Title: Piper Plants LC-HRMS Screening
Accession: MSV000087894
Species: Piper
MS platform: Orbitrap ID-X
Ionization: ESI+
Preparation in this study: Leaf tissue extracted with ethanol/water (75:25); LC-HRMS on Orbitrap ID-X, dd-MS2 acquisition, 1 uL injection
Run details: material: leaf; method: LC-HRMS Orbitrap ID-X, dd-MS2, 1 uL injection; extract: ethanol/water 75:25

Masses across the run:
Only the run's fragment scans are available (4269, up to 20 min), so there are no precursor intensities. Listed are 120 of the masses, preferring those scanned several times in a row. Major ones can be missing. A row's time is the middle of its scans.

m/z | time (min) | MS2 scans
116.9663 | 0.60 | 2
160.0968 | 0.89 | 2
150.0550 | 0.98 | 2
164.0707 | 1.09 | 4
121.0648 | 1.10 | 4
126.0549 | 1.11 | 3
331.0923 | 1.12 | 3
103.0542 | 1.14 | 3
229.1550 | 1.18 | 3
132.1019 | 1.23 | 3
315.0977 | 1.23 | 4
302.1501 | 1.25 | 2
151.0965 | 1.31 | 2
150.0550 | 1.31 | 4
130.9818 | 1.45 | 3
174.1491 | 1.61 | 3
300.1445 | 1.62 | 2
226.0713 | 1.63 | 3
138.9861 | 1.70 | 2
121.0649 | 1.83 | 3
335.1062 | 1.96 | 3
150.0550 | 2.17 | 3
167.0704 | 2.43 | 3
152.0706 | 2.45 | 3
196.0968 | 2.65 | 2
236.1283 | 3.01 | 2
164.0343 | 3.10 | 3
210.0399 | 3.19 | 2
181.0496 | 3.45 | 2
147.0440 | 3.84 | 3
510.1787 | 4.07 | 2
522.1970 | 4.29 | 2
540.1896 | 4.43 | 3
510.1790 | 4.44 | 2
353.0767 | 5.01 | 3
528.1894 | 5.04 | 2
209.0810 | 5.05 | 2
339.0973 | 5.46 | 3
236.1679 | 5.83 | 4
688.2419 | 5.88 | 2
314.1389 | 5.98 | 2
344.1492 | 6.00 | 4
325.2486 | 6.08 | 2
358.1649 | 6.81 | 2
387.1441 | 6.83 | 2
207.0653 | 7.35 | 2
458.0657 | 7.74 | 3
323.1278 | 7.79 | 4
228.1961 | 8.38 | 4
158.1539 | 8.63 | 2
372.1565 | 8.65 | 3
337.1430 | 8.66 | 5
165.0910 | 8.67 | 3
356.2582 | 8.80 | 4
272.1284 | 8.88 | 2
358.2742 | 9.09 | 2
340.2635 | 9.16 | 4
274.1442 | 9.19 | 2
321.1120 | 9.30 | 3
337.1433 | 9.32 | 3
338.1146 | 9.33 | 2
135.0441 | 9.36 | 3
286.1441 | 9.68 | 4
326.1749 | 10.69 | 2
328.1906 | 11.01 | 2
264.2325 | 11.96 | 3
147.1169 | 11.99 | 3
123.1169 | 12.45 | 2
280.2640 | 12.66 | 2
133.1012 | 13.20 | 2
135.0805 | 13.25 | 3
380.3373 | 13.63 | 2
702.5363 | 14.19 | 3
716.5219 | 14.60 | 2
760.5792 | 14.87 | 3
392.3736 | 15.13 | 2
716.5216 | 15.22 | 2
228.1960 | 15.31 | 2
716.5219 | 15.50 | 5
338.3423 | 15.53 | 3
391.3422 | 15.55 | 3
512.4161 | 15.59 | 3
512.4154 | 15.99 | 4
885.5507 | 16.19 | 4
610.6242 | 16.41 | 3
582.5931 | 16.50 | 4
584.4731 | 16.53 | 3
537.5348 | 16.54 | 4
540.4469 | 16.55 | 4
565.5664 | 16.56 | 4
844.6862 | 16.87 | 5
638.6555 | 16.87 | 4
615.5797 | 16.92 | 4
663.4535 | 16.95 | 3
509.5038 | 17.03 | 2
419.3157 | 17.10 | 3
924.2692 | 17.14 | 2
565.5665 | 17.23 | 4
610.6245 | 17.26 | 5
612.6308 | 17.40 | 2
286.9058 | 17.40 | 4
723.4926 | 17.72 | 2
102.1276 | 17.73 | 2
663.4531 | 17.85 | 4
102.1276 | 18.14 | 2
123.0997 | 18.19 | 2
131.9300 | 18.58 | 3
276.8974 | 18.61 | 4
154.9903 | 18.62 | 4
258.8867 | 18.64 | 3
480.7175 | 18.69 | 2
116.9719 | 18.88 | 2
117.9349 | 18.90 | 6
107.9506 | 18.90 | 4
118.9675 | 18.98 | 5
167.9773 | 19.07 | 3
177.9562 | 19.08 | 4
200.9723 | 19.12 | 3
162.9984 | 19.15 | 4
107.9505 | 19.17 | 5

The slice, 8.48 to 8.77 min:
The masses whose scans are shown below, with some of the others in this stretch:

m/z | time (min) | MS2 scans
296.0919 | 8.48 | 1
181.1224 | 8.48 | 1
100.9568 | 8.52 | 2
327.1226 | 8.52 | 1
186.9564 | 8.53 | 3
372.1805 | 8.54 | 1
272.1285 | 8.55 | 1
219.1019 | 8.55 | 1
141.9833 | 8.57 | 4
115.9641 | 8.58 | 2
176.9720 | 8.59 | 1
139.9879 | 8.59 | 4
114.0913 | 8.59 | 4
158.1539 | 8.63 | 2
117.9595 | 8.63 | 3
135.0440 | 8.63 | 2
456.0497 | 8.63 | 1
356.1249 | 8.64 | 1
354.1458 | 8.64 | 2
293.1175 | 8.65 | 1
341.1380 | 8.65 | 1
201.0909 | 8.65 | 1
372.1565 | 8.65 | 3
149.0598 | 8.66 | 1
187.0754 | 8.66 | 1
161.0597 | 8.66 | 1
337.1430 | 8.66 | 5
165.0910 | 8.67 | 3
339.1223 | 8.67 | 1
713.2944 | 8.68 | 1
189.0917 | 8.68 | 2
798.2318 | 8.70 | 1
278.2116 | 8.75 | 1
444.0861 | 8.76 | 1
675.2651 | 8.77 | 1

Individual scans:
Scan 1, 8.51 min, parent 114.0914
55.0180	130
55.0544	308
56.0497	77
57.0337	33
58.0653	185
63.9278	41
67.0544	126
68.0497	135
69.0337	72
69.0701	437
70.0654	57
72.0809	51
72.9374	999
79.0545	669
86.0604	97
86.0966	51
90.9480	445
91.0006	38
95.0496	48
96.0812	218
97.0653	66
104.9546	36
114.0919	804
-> Likely formula C6H11NO ([M+H]+, ion C6H12NO+). Estimated probability 0.79.
Chance of each structure: 0.12 Caprolactam, OC1=NCCCCC1 as [M+H]+ | 0.04 Aminocaproic acid, NCCCCCC(=O)O as [M+H-H2O]+ | 0.04 Leucine, CC(C)CC(N)C(=O)O as [M+H-H2O]+ | 0.03 3-iminohexan-2-one, CCCC(=N)C(C)=O as [M+H]+ | 0.77 other

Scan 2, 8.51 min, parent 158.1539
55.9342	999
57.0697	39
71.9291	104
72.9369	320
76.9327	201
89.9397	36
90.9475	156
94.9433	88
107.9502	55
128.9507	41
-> Likely inorganic or metal-containing ion. Estimated probability 0.80.

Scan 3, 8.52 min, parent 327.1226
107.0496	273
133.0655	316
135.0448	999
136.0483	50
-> The ion is C19H19O5+. A better scan would help confirm this. Estimated probability 0.97.
Chance of each structure for C19H18O5 [M+H]+: 0.12 CC#Cc1ccc2c(c1)OC(c1ccc(O)c(O)c1OC)C(C)O2 | 0.88 other

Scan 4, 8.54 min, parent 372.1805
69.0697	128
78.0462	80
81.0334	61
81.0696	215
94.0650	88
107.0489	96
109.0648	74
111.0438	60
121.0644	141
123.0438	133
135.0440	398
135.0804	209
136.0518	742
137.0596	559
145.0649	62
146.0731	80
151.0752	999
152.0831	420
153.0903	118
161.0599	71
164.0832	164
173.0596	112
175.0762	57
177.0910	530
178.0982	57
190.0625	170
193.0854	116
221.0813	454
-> The ion is C21H26NO5+. Estimated probability 0.99. Likely class: Cinnamic acids and derivatives.

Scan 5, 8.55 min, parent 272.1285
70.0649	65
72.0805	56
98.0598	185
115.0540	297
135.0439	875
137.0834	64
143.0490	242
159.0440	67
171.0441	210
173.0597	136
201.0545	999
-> Putatively Piperyline (C16H17NO3, [M+H]+): O=C(C=CC=Cc1ccc2c(c1)OCO2)N1CCCC1. Class: Benzodioxoles.

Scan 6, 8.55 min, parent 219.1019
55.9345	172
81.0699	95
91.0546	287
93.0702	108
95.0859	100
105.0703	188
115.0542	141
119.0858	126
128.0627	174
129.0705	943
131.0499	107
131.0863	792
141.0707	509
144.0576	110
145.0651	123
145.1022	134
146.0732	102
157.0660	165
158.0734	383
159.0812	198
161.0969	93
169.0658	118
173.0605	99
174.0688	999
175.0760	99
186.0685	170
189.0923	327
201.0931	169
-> The ion is C13H15O3+. A better scan would help confirm this.

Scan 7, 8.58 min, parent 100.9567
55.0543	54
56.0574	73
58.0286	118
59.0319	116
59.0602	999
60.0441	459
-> Unknown.

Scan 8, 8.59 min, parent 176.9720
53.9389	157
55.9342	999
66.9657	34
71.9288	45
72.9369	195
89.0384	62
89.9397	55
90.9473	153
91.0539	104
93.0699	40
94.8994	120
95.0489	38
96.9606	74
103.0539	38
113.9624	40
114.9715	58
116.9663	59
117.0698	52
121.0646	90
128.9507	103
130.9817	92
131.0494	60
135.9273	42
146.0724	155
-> Likely inorganic or metal-containing ion. Estimated probability 0.80.

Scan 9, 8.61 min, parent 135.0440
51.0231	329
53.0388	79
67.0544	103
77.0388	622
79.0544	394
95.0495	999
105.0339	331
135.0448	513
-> The ion is C8H7O2+. Estimated probability 1.00.

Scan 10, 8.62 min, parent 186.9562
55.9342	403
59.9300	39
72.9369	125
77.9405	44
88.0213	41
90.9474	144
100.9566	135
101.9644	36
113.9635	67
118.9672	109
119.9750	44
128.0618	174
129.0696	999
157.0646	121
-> Likely inorganic or metal-containing ion. Estimated probability 0.80.

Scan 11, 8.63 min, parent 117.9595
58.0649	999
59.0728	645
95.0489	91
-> Not annotated.

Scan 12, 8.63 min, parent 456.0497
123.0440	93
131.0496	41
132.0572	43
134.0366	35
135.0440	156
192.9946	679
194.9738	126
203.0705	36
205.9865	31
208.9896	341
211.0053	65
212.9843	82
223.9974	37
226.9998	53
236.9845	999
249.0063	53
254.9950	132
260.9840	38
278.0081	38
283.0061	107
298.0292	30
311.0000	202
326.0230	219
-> Candidate ion formulas, none certain: C20H14N3O8S+ 0.24. Fragments with one fitting formula: 123.0440 C7H7O2+.

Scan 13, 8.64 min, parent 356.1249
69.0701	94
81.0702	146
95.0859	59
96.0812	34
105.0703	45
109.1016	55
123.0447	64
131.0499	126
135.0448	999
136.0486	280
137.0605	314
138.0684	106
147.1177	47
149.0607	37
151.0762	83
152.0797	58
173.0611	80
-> Fragments with one fitting formula: 95.0859 C7H11+, 81.0702 C6H9+, 69.0701 C5H9+.

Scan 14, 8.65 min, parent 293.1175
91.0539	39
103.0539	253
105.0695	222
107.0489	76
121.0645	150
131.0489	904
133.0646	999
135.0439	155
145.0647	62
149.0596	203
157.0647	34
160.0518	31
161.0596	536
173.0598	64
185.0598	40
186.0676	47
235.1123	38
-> The ion is C19H17O3+. Estimated probability 0.99.

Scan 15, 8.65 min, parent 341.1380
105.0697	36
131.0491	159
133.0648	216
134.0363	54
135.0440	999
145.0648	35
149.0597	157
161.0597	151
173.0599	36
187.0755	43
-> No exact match. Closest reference: Knemolic acid B, O=C(O)c1c(O)cccc1CCCCCCc1ccc2c(c1)OCO2 ([M+H-H2O]+ 325.1434), shifted by +15.9949 (+O). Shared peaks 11, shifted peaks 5. That gives C20H21O5+. Suggests an extra oxygen (hydroxylated or oxidized form). The formula is firmer than the structure.

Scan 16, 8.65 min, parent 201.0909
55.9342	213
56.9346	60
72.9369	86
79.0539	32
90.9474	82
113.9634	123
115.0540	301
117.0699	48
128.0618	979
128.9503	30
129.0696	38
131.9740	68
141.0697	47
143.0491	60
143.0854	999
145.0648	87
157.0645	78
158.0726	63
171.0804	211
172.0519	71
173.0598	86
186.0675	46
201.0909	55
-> The ion is C13H13O2+. Estimated probability 0.99.

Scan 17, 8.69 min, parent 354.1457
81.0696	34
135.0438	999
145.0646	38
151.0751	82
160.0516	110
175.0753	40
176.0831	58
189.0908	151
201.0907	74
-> Candidate ion formulas, none certain: C16H21FN3O5+ 0.76; C19H20N3O4+ 0.21. If right, neutral C16H20FN3O5, [M+H]+.

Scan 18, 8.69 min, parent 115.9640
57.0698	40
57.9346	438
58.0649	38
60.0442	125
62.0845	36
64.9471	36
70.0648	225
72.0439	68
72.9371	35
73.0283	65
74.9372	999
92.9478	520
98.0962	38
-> Likely nickel adduct ion: NiC2H4NO+. Estimated probability 0.86.

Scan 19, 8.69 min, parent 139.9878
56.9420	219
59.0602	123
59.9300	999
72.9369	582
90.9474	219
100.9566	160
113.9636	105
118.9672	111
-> Likely inorganic or metal-containing ion. Estimated probability 0.80.

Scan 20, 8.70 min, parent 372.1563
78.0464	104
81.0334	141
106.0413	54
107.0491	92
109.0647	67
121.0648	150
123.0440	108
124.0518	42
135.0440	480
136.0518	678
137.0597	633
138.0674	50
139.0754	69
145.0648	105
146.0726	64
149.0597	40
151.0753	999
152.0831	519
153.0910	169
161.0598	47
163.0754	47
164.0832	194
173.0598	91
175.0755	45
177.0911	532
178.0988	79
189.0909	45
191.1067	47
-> Candidate ion formulas, none certain: C17H27NO6P+ 0.29; C19H22N3O5+ 0.20. Fragments with one fitting formula: 153.0910 C9H13O2+, 151.0753 C9H11O2+, 137.0597 C8H9O2+, 121.0648 C8H9O+, 81.0334 C5H5O+.

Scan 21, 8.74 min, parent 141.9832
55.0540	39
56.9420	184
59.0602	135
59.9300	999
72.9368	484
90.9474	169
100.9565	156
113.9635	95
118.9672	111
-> Likely inorganic or metal-containing ion. Estimated probability 0.80.

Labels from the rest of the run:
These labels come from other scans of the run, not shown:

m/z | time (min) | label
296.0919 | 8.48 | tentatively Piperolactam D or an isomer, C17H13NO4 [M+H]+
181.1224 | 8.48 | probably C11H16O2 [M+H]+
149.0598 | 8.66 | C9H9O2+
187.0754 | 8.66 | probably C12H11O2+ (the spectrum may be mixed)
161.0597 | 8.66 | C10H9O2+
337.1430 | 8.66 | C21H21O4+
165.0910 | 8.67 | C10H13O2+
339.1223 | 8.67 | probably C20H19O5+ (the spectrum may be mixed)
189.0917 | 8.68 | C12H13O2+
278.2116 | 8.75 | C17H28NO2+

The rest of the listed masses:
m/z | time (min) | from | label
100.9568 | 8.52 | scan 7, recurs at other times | unknown (perhaps background, or a peak's tail)
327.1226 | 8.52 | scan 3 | probably C19H19O5+
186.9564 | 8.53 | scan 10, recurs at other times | probably an inorganic or metal-containing ion (perhaps background, or a peak's tail)
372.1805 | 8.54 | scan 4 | C21H26NO5+
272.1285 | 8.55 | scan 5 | putatively Piperyline, C16H17NO3 [M+H]+
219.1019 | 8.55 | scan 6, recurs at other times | probably C13H15O3+ (perhaps background, or a peak's tail)
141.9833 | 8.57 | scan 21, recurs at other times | probably an inorganic or metal-containing ion (perhaps background, or a peak's tail)
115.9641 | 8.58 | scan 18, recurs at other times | probably a nickel adduct ion (perhaps background, or a peak's tail)
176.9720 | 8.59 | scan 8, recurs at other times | probably an inorganic or metal-containing ion (perhaps background, or a peak's tail)
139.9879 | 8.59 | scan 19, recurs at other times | probably an inorganic or metal-containing ion (perhaps background, or a peak's tail)
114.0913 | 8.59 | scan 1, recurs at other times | probably C6H11NO [M+H]+ (perhaps background, or a peak's tail)
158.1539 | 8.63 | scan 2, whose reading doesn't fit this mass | unknown
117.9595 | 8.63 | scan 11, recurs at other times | unknown (perhaps background, or a peak's tail)
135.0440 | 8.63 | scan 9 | C8H7O2+
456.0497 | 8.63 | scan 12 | unknown
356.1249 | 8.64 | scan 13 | unknown
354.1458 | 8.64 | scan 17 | unknown
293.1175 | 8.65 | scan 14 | C19H17O3+
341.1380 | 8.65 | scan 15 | C20H21O5+
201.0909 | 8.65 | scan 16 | C13H13O2+
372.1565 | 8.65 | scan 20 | unknown
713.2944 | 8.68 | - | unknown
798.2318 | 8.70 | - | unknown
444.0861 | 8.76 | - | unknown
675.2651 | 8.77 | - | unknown